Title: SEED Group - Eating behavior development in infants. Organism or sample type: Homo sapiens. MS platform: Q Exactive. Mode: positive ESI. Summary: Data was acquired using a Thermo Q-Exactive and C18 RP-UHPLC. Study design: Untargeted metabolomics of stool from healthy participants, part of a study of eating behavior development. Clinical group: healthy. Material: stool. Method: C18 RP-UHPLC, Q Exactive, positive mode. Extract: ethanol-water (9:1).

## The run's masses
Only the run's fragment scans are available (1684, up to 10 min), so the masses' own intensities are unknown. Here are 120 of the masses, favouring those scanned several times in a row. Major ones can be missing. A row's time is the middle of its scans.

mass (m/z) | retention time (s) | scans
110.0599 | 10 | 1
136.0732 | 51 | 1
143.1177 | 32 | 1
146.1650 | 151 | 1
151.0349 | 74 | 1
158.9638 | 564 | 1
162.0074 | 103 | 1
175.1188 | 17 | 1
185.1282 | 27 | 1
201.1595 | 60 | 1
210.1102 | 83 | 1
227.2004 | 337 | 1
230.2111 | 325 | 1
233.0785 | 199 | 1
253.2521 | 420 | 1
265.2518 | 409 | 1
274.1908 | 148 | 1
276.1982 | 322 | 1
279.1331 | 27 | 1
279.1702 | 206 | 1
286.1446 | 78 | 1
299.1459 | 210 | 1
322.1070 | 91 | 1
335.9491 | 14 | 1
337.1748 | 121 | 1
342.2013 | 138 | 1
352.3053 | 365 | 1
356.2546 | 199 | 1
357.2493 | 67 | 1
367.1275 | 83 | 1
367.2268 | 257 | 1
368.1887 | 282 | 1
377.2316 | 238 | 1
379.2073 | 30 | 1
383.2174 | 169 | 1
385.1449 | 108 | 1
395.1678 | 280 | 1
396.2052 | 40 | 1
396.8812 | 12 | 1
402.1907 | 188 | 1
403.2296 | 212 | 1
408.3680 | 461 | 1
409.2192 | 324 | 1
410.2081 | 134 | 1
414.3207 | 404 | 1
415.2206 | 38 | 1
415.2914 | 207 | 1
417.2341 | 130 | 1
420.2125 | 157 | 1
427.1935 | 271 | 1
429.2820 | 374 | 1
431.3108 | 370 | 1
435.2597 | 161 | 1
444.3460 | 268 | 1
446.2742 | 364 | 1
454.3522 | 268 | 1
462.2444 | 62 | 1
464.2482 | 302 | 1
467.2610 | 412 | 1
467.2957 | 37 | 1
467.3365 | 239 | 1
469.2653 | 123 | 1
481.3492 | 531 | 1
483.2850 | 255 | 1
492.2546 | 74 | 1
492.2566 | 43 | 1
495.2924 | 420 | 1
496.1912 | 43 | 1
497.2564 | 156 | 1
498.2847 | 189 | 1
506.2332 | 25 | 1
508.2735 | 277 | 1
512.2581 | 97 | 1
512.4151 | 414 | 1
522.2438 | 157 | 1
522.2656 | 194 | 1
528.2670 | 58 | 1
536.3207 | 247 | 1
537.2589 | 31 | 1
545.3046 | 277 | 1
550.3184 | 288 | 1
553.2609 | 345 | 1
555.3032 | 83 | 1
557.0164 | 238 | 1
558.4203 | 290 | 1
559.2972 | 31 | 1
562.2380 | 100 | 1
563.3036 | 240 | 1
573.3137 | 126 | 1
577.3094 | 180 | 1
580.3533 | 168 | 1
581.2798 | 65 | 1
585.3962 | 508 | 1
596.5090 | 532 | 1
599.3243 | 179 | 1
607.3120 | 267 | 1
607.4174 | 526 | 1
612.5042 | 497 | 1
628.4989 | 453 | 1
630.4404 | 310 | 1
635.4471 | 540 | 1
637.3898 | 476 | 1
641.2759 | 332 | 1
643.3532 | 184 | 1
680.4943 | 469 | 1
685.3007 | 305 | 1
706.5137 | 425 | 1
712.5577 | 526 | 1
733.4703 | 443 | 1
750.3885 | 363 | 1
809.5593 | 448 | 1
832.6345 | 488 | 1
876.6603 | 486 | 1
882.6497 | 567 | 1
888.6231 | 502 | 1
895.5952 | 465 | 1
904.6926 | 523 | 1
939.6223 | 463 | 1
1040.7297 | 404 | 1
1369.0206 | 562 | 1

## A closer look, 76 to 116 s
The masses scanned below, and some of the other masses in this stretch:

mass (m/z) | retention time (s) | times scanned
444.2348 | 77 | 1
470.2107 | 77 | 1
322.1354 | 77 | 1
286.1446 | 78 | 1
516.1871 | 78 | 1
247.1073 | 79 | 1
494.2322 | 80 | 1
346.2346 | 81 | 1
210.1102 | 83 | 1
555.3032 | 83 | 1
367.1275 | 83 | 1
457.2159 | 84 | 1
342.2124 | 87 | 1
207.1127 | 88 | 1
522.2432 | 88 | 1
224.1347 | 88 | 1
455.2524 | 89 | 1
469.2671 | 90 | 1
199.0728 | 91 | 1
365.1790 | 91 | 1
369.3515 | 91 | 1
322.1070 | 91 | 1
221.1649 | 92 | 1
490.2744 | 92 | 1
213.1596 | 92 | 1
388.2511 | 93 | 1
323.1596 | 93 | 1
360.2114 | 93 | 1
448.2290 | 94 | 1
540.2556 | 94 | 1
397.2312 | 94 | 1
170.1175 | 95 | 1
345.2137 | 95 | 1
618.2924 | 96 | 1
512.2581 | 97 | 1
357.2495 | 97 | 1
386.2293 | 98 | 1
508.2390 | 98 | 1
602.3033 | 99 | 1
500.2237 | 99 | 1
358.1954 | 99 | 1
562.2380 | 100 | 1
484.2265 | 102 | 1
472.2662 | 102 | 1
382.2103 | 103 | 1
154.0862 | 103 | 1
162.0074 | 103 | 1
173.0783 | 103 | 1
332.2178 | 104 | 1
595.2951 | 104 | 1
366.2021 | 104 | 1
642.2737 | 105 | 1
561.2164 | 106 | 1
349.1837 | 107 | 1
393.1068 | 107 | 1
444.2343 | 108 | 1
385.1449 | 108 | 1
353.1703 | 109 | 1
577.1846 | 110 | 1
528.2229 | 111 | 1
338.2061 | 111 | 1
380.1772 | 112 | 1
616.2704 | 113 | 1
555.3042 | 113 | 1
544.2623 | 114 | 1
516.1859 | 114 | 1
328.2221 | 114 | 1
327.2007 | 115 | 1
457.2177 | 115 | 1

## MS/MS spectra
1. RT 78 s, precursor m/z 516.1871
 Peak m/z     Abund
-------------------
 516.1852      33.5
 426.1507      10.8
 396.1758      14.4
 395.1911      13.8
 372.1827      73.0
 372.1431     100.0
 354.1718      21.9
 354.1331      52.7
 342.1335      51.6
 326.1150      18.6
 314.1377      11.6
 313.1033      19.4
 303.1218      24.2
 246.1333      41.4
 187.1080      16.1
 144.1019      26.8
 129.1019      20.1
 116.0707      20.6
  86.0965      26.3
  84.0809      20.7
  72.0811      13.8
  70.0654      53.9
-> Losses from the precursor: C6H10O5 to 354.1331. Low-mass fragments fit 144.1019 C7H14NO2+, 116.0707 C5H10NO2+, 86.0965 C5H12N+, 84.0809 C5H10N+, 72.0811 C4H10N+, 70.0654 C4H8N+.

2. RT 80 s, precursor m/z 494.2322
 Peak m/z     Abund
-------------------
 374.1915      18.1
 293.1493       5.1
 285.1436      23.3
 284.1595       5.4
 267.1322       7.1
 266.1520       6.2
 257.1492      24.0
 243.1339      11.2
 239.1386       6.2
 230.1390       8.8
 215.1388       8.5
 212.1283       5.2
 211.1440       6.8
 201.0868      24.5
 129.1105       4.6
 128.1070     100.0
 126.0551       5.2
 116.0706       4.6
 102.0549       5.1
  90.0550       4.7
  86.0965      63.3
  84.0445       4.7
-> Low-mass fragments fit 128.1070 C7H14NO+, 126.0551 C6H8NO2+, 102.0549 C4H8NO2+, 86.0965 C5H12N+.

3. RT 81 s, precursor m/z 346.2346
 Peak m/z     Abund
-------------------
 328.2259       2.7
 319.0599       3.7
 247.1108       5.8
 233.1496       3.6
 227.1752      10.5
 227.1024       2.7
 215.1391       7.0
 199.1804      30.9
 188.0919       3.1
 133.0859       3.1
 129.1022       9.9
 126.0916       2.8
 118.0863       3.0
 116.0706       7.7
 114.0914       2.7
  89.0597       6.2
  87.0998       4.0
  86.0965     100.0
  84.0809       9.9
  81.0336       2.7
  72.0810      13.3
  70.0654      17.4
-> C16H32N3O5+; most likely C16H31N3O5 as [M+H]+. No structure assigned.
Assigned peaks: 227.1752 = C12H23N2O2+ | 215.1391 = C10H19N2O3+ | 199.1804 = C11H23N2O+ | 129.1022 = C6H13N2O+ | 116.0706 = C5H10NO2+ | 89.0597 = C4H9O2+ | 86.0965 = C5H12N+ | 84.0809 = C5H10N+ | 72.0810 = C4H10N+ | 70.0654 = C4H8N+

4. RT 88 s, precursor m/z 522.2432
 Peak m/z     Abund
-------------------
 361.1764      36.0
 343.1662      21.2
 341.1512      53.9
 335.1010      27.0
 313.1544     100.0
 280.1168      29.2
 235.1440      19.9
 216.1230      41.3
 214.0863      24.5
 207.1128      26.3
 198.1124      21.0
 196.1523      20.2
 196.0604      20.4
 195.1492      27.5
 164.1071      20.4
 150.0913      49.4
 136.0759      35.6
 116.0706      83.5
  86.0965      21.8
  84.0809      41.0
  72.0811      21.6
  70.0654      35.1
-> Best ion formula, uncertain: C25H36N3O9+. This ion alone may not settle the call.
Assigned peaks: 361.1764 = C19H25N2O5+ | 343.1662 = C19H23N2O4+ | 341.1512 = C22H19N3O+• | 335.1010 = C16H17NO7+• | 313.1544 = C18H21N2O3+ | 280.1168 = C14H18NO5+ | 235.1440 = C13H19N2O2+ | 216.1230 = C10H18NO4+ | 214.0863 = C13H12NO2+ | 207.1128 = C11H15N2O2+ | 198.1124 = C10H16NO3+ | 196.0604 = C9H10NO4+ | 195.1492 = C11H19N2O+ | 164.1071 = C10H14NO+ | 150.0913 = C9H12NO+ | 136.0759 = C8H10NO+ | 116.0706 = C5H10NO2+ | 86.0965 = C5H12N+ | 84.0809 = C5H10N+ | 72.0811 = C4H10N+ | 70.0654 = C4H8N+

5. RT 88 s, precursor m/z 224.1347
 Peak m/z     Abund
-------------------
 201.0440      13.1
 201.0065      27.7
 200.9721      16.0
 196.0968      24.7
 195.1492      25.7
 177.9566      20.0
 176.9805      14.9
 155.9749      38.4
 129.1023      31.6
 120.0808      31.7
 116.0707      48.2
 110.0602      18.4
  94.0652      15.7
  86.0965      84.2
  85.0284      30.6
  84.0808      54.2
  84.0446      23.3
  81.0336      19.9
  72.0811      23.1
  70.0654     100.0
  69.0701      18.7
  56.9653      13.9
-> Unassigned.

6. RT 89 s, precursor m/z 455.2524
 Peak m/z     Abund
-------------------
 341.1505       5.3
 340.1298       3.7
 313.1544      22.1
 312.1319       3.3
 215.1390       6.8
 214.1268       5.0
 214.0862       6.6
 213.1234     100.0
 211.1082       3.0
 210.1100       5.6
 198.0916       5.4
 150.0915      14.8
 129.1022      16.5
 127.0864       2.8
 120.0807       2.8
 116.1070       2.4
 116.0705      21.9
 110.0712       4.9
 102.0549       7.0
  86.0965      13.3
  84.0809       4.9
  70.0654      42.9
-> C21H35N4O7+; most likely C21H34N4O7 as [M+H]+. No structure assigned.
Assigned peaks: 341.1505 = C19H21N2O4+ | 313.1544 = C18H21N2O3+ | 215.1390 = C10H19N2O3+ | 214.0862 = C13H12NO2+ | 213.1234 = C10H17N2O3+ | 198.0916 = C13H12NO+ | 150.0915 = C9H12NO+ | 129.1022 = C6H13N2O+ | 116.0705 = C5H10NO2+ | 110.0712 = C5H8N3+ | 102.0549 = C4H8NO2+ | 86.0965 = C5H12N+ | 84.0809 = C5H10N+ | 70.0654 = C4H8N+

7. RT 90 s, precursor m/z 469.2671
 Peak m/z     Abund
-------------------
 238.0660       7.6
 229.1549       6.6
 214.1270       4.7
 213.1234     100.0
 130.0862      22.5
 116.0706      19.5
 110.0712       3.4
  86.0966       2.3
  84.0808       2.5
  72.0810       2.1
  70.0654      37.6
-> Composition C22H37N4O7+; not identified further.
Assigned peaks: 229.1549 = C11H21N2O3+ | 213.1234 = C10H17N2O3+ | 130.0862 = C6H12NO2+ | 116.0706 = C5H10NO2+ | 70.0654 = C4H8N+

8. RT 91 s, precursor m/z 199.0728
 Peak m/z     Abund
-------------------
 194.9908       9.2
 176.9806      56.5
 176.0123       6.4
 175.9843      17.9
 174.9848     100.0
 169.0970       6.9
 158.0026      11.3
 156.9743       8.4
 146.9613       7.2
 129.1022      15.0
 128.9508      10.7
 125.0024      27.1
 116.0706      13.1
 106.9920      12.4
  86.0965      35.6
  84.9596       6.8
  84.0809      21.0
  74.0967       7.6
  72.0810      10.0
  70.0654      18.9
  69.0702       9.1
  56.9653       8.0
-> Low-mass fragments fit 116.0706 C5H10NO2+, 84.0809 C5H10N+, 72.0810 C4H10N+, 70.0654 C4H8N+, 69.0702 C5H9+.

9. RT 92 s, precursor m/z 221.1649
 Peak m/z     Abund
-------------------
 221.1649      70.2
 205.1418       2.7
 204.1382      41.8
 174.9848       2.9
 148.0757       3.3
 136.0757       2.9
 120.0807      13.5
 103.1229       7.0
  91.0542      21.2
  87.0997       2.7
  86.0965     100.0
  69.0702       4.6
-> C13H21N2O+; most likely C13H20N2O as [M+H]+. No structure assigned. Class: Benzene and substituted derivatives.
Chance of each structure for C13H20N2O [M+H]+: N-(5-aminopentyl)-2-phenylacetamide, NCCCCCNC(=O)Cc1ccccc1 (in silico): 0.23 | other: 0.77
Assigned peaks: 221.1649 = C13H21N2O+ precursor | 204.1382 = C13H18NO+ | 120.0807 = C8H10N+ | 103.1229 = C5H15N2+ | 91.0542 = C7H7+ | 86.0965 = C5H12N+ | 69.0702 = C5H9+

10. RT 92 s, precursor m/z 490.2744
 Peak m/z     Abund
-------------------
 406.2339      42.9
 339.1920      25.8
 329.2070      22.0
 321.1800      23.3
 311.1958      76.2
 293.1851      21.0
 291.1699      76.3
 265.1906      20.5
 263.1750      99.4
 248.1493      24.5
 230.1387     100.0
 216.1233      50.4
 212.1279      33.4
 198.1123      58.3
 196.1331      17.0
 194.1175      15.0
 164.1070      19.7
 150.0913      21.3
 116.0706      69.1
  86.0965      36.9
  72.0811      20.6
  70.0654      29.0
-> C22H40N3O9+; most likely C22H39N3O9 as [M+H]+. No structure assigned. Class: Carboxylic acids and derivatives.
Assigned peaks: 406.2339 = C21H32N3O5+ | 339.1920 = C17H27N2O5+ | 329.2070 = C16H29N2O5+ | 311.1958 = C16H27N2O4+ | 293.1851 = C16H25N2O3+ | 265.1906 = C15H25N2O2+ | 263.1750 = C15H23N2O2+ | 248.1493 = C11H22NO5+ | 230.1387 = C11H20NO4+ | 216.1233 = C10H18NO4+ | 212.1279 = C11H18NO3+ | 198.1123 = C10H16NO3+ | 196.1331 = C11H18NO2+ | 194.1175 = C11H16NO2+ | 164.1070 = C10H14NO+ | 150.0913 = C9H12NO+ | 116.0706 = C5H10NO2+ | 86.0965 = C5H12N+ | 72.0811 = C4H10N+ | 70.0654 = C4H8N+

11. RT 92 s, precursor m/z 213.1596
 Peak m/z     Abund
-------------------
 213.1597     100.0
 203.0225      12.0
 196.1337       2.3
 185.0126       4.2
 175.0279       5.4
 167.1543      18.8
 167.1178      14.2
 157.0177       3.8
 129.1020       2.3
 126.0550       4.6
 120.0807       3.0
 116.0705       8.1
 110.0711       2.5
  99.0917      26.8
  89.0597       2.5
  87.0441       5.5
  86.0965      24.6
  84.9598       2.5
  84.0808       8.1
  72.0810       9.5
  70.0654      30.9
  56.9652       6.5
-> Composition C11H21N2O2+; not identified further. Class: Carboxylic acids and derivatives.
Assigned peaks: 213.1597 = C11H21N2O2+ precursor | 196.1337 = C11H18NO2+ | 167.1543 = C10H19N2+ | 167.1178 = C9H15N2O+ | 129.1020 = C6H13N2O+ | 126.0550 = C6H8NO2+ | 120.0807 = C8H10N+ | 116.0705 = C5H10NO2+ | 99.0917 = C5H11N2+ | 87.0441 = C4H7O2+ | 86.0965 = C5H12N+ | 84.0808 = C5H10N+ | 72.0810 = C4H10N+ | 70.0654 = C4H8N+

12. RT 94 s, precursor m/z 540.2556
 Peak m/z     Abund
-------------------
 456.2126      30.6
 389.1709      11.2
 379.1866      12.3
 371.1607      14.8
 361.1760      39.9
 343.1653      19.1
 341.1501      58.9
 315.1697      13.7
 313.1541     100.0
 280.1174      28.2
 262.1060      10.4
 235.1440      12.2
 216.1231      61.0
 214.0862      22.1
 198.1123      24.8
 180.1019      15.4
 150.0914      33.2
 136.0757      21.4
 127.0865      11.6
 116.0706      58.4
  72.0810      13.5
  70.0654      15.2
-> C25H38N3O10+; most likely C25H37N3O10 as [M+H]+. No structure assigned. Class: Carboxylic acids and derivatives.
Chance of each structure for C25H37N3O10 [M+H]+: CC(C)C(NCC(=O)C(O)C(O)C(O)CO)C(=O)NC(Cc1ccc(O)cc1)C(=O)N1CCCC1C(=O)O (in silico): 0.11 | CC(C)C(NC(=O)C(Cc1ccc(O)cc1)NCC(=O)C(O)C(O)C(O)CO)C(=O)N1CCCC1C(=O)O (in silico): 0.06 | other: 0.83
Assigned peaks: 456.2126 = C24H30N3O6+ | 389.1709 = C20H25N2O6+ | 379.1866 = C19H27N2O6+ | 361.1760 = C19H25N2O5+ | 343.1653 = C19H23N2O4+ | 315.1697 = C18H23N2O3+ | 313.1541 = C18H21N2O3+ | 280.1174 = C14H18NO5+ | 262.1060 = C14H16NO4+ | 235.1440 = C13H19N2O2+ | 216.1231 = C10H18NO4+ | 214.0862 = C13H12NO2+ | 198.1123 = C10H16NO3+ | 180.1019 = C10H14NO2+ | 150.0914 = C9H12NO+ | 136.0757 = C8H10NO+ | 127.0865 = C6H11N2O+ | 116.0706 = C5H10NO2+ | 72.0810 = C4H10N+ | 70.0654 = C4H8N+

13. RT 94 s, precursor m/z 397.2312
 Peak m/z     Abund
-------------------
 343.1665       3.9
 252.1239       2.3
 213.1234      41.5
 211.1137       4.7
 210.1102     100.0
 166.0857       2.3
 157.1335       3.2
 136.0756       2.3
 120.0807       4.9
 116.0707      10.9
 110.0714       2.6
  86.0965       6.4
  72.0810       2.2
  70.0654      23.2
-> Low-mass fragments fit 116.0707 C5H10NO2+, 86.0965 C5H12N+, 70.0654 C4H8N+.

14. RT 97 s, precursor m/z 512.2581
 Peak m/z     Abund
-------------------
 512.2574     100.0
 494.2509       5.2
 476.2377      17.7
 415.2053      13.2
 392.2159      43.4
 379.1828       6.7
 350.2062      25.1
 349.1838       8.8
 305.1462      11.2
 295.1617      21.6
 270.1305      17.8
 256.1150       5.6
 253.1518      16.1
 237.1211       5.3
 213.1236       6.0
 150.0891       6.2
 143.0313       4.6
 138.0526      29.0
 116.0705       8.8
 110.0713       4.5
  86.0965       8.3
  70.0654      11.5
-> Appears at about the same time as scan 10, and the two masses fit one molecule, C22H39N3O9, as [M+H]+ there and [M+Na]+ here. So this ion is probably C22H39N3NaO9+.
Assigned peaks: 512.2574 = C22H39N3NaO9+ precursor | 379.1828 = C17H28N2NaO6+ | 305.1462 = C14H22N2NaO4+ | 295.1617 = C13H24N2NaO4+ | 253.1518 = C11H22N2NaO3+ | 237.1211 = C10H18N2NaO3+ | 213.1236 = C10H17N2O3+ | 150.0891 = C7H13NNaO+ | 143.0313 = C4H8NaO4+ | 138.0526 = C5H9NNaO2+ | 116.0705 = C5H10NO2+ | 110.0713 = C5H8N3+ | 86.0965 = C5H12N+ | 70.0654 = C4H8N+

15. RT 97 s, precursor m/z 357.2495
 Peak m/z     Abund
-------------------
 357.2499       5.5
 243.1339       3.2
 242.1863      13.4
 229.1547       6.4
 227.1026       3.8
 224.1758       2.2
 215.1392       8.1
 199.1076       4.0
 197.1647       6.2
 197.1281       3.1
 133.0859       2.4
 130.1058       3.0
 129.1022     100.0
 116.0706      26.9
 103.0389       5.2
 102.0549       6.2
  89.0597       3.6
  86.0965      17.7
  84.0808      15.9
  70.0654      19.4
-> [M+H]+ of C17H32N4O4; a weak lead is Lys-Leu-Pro, CC(C)CC(NC(=O)C(N)CCCCN)C(=O)N1CCCC1C(=O)O or something close to it. Class: Carboxylic acids and derivatives.
Chance of each structure for C17H32N4O4 [M+H]+: Lys-Leu-Pro, CC(C)CC(NC(=O)C(N)CCCCN)C(=O)N1CCCC1C(=O)O: 0.11 | Lys-Ile-Pro, CCC(C)C(NC(=O)C(N)CCCCN)C(=O)N1CCCC1C(=O)O: 0.11 | other: 0.78
Assigned peaks: 357.2499 = C17H33N4O4+ precursor | 242.1863 = C12H24N3O2+ | 229.1547 = C11H21N2O3+ | 215.1392 = C10H19N2O3+ | 199.1076 = C9H15N2O3+ | 197.1647 = C11H21N2O+ | 129.1022 = C6H13N2O+ | 116.0706 = C5H10NO2+ | 103.0389 = C4H7O3+ | 102.0549 = C4H8NO2+ | 86.0965 = C5H12N+ | 84.0808 = C5H10N+ | 70.0654 = C4H8N+

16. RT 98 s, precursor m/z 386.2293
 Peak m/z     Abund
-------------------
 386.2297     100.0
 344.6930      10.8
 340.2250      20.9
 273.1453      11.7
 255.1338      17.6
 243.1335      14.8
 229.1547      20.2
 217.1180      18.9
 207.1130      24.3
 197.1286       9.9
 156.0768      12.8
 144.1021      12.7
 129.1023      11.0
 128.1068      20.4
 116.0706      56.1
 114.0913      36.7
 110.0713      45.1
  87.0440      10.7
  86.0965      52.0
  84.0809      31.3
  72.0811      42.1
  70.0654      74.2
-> C18H32N3O6+; most likely C18H31N3O6 as [M+H]+. No structure assigned. This scan alone may not settle the call.
Assigned peaks: 386.2297 = C18H32N3O6+ precursor | 273.1453 = C12H21N2O5+ | 255.1338 = C12H19N2O4+ | 243.1335 = C11H19N2O4+ | 229.1547 = C11H21N2O3+ | 217.1180 = C9H17N2O4+ | 207.1130 = C11H15N2O2+ | 197.1286 = C10H17N2O2+ | 156.0768 = C6H10N3O2+ | 144.1021 = C7H14NO2+ | 129.1023 = C6H13N2O+ | 128.1068 = C7H14NO+ | 116.0706 = C5H10NO2+ | 114.0913 = C6H12NO+ | 110.0713 = C5H8N3+ | 87.0440 = C4H7O2+ | 86.0965 = C5H12N+ | 84.0809 = C5H10N+ | 72.0811 = C4H10N+ | 70.0654 = C4H8N+

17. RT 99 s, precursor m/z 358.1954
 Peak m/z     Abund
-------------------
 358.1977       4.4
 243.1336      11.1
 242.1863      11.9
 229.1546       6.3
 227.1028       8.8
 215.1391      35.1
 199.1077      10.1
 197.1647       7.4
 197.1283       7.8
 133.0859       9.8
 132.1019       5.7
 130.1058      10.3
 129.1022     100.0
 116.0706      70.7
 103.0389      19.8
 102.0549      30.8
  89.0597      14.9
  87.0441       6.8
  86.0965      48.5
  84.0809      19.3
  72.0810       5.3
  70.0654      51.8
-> [M+H]+ of C16H27N3O6; a weak lead is Ile-Glu-Pro, CCC(C)C(N)C(=O)NC(CCC(=O)O)C(=O)N1CCCC1C(=O)O or something close to it.
Chance of each structure for C16H27N3O6 [M+H]+: Ile-Glu-Pro, CCC(C)C(N)C(=O)NC(CCC(=O)O)C(=O)N1CCCC1C(=O)O: 0.25 | Leu-Glu-Pro, CC(C)CC(N)C(=O)NC(CCC(=O)O)C(=O)N1CCCC1C(=O)O: 0.08 | other: 0.67
Assigned peaks: 358.1977 = C16H28N3O6+ precursor | 243.1336 = C11H19N2O4+ | 242.1863 = C12H24N3O2+ | 229.1546 = C11H21N2O3+ | 227.1028 = C10H15N2O4+ | 215.1391 = C10H19N2O3+ | 199.1077 = C9H15N2O3+ | 197.1647 = C11H21N2O+ | 197.1283 = C10H17N2O2+ | 132.1019 = C6H14NO2+ | 129.1022 = C6H13N2O+ | 116.0706 = C5H10NO2+ | 103.0389 = C4H7O3+ | 102.0549 = C4H8NO2+ | 89.0597 = C4H9O2+ | 87.0441 = C4H7O2+ | 86.0965 = C5H12N+ | 84.0809 = C5H10N+ | 72.0810 = C4H10N+ | 70.0654 = C4H8N+

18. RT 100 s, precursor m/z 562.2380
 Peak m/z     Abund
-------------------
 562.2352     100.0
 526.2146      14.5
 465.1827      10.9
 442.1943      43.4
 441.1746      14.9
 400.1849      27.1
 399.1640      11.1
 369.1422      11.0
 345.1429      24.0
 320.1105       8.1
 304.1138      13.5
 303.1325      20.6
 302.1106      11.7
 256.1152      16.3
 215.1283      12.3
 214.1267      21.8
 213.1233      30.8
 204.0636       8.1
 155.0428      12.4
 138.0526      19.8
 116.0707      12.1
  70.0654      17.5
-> C25H37N3NaO10+; most likely C25H37N3O10 as [M+Na]+. No structure assigned.
Chance of each structure for C25H37N3O10 [M+Na]+: CC(C)C(NCC(=O)C(O)C(O)C(O)CO)C(=O)NC(Cc1ccc(O)cc1)C(=O)N1CCCC1C(=O)O (in silico): 0.11 | other: 0.89
Assigned peaks: 562.2352 = C25H37N3NaO10+ precursor | 465.1827 = C20H30N2NaO9+ | 442.1943 = C21H29N3NaO6+ | 400.1849 = C19H27N3NaO5+ | 369.1422 = C18H22N2NaO5+ | 320.1105 = C14H19NNaO6+ | 302.1106 = C13H17N3NaO4+ | 256.1152 = C10H19NNaO5+ | 215.1283 = C11H19O4+ | 213.1233 = C10H17N2O3+ | 204.0636 = C9H11NNaO3+ | 155.0428 = C4H8N2NaO3+ | 138.0526 = C5H9NNaO2+ | 116.0707 = C5H10NO2+ | 70.0654 = C4H8N+

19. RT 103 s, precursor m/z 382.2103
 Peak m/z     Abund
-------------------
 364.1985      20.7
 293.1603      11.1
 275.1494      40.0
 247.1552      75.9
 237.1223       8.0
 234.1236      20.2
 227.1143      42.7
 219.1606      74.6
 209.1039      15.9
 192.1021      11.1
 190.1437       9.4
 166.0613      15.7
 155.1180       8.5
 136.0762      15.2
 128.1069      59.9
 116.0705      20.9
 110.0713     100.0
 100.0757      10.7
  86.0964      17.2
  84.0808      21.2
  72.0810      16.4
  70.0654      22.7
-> C17H28N5O5+; most likely C17H27N5O5 as [M+H]+. No structure assigned. Class: Polypeptides.
Assigned peaks: 364.1985 = C17H26N5O4+ | 293.1603 = C14H21N4O3+ | 275.1494 = C14H19N4O2+ | 247.1552 = C13H19N4O+ | 237.1223 = C12H17N2O3+ | 234.1236 = C12H16N3O2+ | 227.1143 = C9H15N4O3+ | 219.1606 = C12H19N4+ | 209.1039 = C9H13N4O2+ | 192.1021 = C11H14NO2+ | 190.1437 = C9H20NO3+ | 166.0613 = C7H8N3O2+ | 155.1180 = C8H15N2O+ | 136.0762 = C8H10NO+ | 128.1069 = C7H14NO+ | 116.0705 = C5H10NO2+ | 110.0713 = C5H8N3+ | 100.0757 = C5H10NO+ | 86.0964 = C5H12N+ | 84.0808 = C5H10N+ | 72.0810 = C4H10N+ | 70.0654 = C4H8N+

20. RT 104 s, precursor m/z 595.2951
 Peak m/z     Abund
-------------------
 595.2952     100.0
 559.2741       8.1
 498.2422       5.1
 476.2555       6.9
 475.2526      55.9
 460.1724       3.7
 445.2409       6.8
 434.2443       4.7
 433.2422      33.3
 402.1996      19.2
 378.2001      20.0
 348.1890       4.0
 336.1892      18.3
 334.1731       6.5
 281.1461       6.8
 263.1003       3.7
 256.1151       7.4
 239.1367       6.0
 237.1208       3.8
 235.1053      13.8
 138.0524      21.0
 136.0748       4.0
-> C26H44N4NaO10+; most likely C26H44N4O10 as [M+Na]+. No structure assigned.
Assigned peaks: 595.2952 = C26H44N4NaO10+ precursor | 433.2422 = C20H34N4NaO5+ | 402.1996 = C19H29N3NaO5+ | 378.2001 = C17H29N3NaO5+ | 348.1890 = C16H27N3NaO4+ | 336.1892 = C15H27N3NaO4+ | 334.1731 = C15H25N3NaO4+ | 263.1003 = C11H16N2NaO4+ | 239.1367 = C10H20N2NaO3+ | 237.1208 = C10H18N2NaO3+ | 235.1053 = C10H16N2NaO3+ | 138.0524 = C5H9NNaO2+ | 136.0748 = C8H10NO+

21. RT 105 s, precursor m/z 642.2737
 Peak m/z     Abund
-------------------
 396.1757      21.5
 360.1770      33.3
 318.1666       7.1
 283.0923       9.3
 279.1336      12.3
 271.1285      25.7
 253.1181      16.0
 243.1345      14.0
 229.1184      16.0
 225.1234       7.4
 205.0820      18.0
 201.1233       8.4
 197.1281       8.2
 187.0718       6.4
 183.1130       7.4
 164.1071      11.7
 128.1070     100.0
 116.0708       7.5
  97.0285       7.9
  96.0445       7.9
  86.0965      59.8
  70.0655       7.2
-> Low-mass fragments fit 164.1071 C10H14NO+, 128.1070 C7H14NO+, 116.0708 C5H10NO2+, 97.0285 C5H5O2+, 96.0445 C5H6NO+, 86.0965 C5H12N+, 70.0655 C4H8N+.

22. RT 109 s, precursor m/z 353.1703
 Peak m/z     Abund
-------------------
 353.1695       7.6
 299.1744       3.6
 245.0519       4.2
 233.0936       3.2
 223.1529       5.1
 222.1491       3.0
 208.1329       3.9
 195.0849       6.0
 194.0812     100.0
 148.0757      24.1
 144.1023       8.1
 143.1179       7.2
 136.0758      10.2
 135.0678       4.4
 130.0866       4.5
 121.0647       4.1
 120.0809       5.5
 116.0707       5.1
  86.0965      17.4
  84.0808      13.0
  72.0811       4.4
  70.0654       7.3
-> C17H25N2O6+; most likely C17H24N2O6 as [M+H]+. No structure assigned. Class: Carboxylic acids and derivatives.
Chance of each structure for C17H24N2O6 [M+H]+: CC(C)CC(NC(=O)CNC(Cc1ccc(O)cc1)C(=O)O)C(=O)O (in silico): 0.12 | CC(C)CC(NC(=O)C(Cc1ccc(O)cc1)NCC(=O)O)C(=O)O (in silico): 0.08 | other: 0.80
Assigned peaks: 353.1695 = C17H25N2O6+ precursor | 194.0812 = C10H12NO3+ | 148.0757 = C9H10NO+ | 144.1023 = C7H14NO2+ | 143.1179 = C7H15N2O+ | 136.0758 = C8H10NO+ | 130.0866 = C6H12NO2+ | 121.0647 = C8H9O+ | 120.0809 = C8H10N+ | 116.0707 = C5H10NO2+ | 86.0965 = C5H12N+ | 84.0808 = C5H10N+ | 72.0811 = C4H10N+ | 70.0654 = C4H8N+

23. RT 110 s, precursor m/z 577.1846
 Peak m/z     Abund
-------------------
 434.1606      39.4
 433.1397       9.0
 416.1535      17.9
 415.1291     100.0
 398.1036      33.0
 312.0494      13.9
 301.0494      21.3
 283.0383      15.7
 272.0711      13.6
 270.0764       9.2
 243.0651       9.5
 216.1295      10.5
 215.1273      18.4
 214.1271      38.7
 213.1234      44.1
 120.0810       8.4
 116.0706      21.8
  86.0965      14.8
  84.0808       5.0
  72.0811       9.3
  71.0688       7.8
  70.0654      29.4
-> Low-mass fragments fit 120.0810 C8H10N+, 116.0706 C5H10NO2+, 86.0965 C5H12N+, 72.0811 C4H10N+, 70.0654 C4H8N+. Formula candidates: C27H33N2O10S+ 0.16.

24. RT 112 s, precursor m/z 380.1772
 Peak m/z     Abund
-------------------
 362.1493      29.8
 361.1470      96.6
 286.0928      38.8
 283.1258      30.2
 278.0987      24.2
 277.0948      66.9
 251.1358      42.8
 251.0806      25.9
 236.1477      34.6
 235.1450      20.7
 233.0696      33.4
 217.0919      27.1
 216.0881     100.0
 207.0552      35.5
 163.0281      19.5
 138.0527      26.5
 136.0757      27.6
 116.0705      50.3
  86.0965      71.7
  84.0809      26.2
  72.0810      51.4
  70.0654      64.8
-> Losses from the precursor: C5H7NO3 to 251.1358. Low-mass fragments fit 136.0757 C8H10NO+, 116.0705 C5H10NO2+, 86.0965 C5H12N+, 84.0809 C5H10N+, 72.0810 C4H10N+, 70.0654 C4H8N+.

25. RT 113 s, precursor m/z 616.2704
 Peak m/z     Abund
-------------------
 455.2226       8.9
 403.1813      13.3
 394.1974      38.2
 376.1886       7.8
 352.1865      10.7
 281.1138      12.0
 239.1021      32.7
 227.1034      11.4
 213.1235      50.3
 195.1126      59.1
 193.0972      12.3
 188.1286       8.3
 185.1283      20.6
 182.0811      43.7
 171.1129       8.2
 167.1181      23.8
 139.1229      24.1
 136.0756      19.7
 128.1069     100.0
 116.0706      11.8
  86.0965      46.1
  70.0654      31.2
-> Low-mass fragments fit 171.1129 C8H15N2O2+, 167.1181 C9H15N2O+, 139.1229 C8H15N2+, 136.0756 C8H10NO+, 128.1069 C7H14NO+, 116.0706 C5H10NO2+, 86.0965 C5H12N+, 70.0654 C4H8N+.

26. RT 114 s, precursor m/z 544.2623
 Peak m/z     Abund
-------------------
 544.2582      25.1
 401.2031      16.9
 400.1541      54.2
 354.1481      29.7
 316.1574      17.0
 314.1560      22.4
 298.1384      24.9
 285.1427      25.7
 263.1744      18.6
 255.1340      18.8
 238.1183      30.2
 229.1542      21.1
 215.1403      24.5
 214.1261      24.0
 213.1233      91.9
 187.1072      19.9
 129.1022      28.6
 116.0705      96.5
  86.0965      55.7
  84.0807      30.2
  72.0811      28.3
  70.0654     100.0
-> Low-mass fragments fit 129.1022 C6H13N2O+, 116.0705 C5H10NO2+, 86.0965 C5H12N+, 84.0807 C5H10N+, 72.0811 C4H10N+, 70.0654 C4H8N+.

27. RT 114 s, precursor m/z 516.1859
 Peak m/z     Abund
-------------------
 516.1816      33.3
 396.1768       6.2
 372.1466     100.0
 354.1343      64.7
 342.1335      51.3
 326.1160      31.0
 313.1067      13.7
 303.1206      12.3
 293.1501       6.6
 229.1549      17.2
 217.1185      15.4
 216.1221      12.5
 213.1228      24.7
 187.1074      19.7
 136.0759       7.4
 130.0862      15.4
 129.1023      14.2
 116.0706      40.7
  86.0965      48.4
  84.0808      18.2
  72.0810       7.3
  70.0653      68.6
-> Losses from the precursor: C6H10O5 to 354.1343, C8H13NO5 to 313.1067. Low-mass fragments fit 136.0759 C8H10NO+, 130.0862 C6H12NO2+, 129.1023 C6H13N2O+, 116.0706 C5H10NO2+, 86.0965 C5H12N+, 84.0808 C5H10N+, 72.0810 C4H10N+, 70.0653 C4H8N+.

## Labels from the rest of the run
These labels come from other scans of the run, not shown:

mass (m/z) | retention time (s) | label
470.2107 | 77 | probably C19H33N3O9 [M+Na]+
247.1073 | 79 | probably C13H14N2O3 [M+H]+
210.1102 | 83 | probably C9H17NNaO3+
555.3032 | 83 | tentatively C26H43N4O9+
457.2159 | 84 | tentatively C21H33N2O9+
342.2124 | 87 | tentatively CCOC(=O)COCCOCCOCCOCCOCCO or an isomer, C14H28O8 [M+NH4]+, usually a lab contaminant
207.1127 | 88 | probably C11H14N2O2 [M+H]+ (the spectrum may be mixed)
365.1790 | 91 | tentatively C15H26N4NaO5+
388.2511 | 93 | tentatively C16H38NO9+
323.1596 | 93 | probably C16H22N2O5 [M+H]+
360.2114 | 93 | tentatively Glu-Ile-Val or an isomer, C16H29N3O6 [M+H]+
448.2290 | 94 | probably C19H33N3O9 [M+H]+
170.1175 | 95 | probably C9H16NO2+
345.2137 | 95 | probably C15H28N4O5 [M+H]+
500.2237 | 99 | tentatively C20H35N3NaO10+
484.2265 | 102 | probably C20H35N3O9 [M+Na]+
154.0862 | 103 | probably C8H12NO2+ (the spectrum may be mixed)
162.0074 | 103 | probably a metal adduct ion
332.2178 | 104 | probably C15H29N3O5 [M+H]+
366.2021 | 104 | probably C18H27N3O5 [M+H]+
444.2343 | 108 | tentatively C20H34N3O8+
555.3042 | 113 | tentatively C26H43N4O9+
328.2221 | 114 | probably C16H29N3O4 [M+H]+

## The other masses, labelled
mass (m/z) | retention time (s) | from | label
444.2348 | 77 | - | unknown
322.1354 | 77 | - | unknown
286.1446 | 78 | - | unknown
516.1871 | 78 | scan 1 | unknown
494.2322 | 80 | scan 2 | unknown
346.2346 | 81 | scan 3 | probably C16H31N3O5 [M+H]+
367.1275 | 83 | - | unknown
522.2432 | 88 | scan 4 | tentatively C25H36N3O9+
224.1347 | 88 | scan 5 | unknown
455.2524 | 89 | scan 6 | probably C21H34N4O7 [M+H]+
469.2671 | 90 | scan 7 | C22H37N4O7+
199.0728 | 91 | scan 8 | unknown
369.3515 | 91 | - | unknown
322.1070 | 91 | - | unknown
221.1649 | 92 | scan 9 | probably C13H20N2O [M+H]+
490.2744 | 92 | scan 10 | probably C22H39N3O9 [M+H]+
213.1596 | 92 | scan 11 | C11H21N2O2+
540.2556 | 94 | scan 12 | probably C25H37N3O10 [M+H]+
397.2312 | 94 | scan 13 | unknown
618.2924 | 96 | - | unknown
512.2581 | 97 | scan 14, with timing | probably [M+Na]+ of the molecule that gives 490.2744 (C22H39N3O9)
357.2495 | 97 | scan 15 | tentatively Lys-Leu-Pro or an isomer, C17H32N4O4 [M+H]+
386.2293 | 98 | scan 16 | probably C18H31N3O6 [M+H]+
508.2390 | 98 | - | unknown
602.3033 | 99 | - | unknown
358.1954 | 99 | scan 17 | tentatively Ile-Glu-Pro or an isomer, C16H27N3O6 [M+H]+
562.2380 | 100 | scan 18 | probably C25H37N3O10 [M+Na]+
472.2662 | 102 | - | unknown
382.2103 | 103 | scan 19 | probably C17H27N5O5 [M+H]+
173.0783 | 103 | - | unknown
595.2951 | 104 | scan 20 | probably C26H44N4O10 [M+Na]+
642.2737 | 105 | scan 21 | unknown
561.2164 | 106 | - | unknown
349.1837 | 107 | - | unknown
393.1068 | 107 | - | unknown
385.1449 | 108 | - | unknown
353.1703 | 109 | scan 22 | probably C17H24N2O6 [M+H]+
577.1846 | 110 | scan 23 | unknown
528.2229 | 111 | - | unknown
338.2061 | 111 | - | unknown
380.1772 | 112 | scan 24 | unknown
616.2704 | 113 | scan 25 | unknown
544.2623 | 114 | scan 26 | unknown
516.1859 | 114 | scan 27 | unknown
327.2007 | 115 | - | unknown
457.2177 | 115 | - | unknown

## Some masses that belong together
- At 92 s, 2 masses probably come from one molecule, C22H39N3O9: 490.2744 [M+H]+ and 512.2581 [M+Na]+.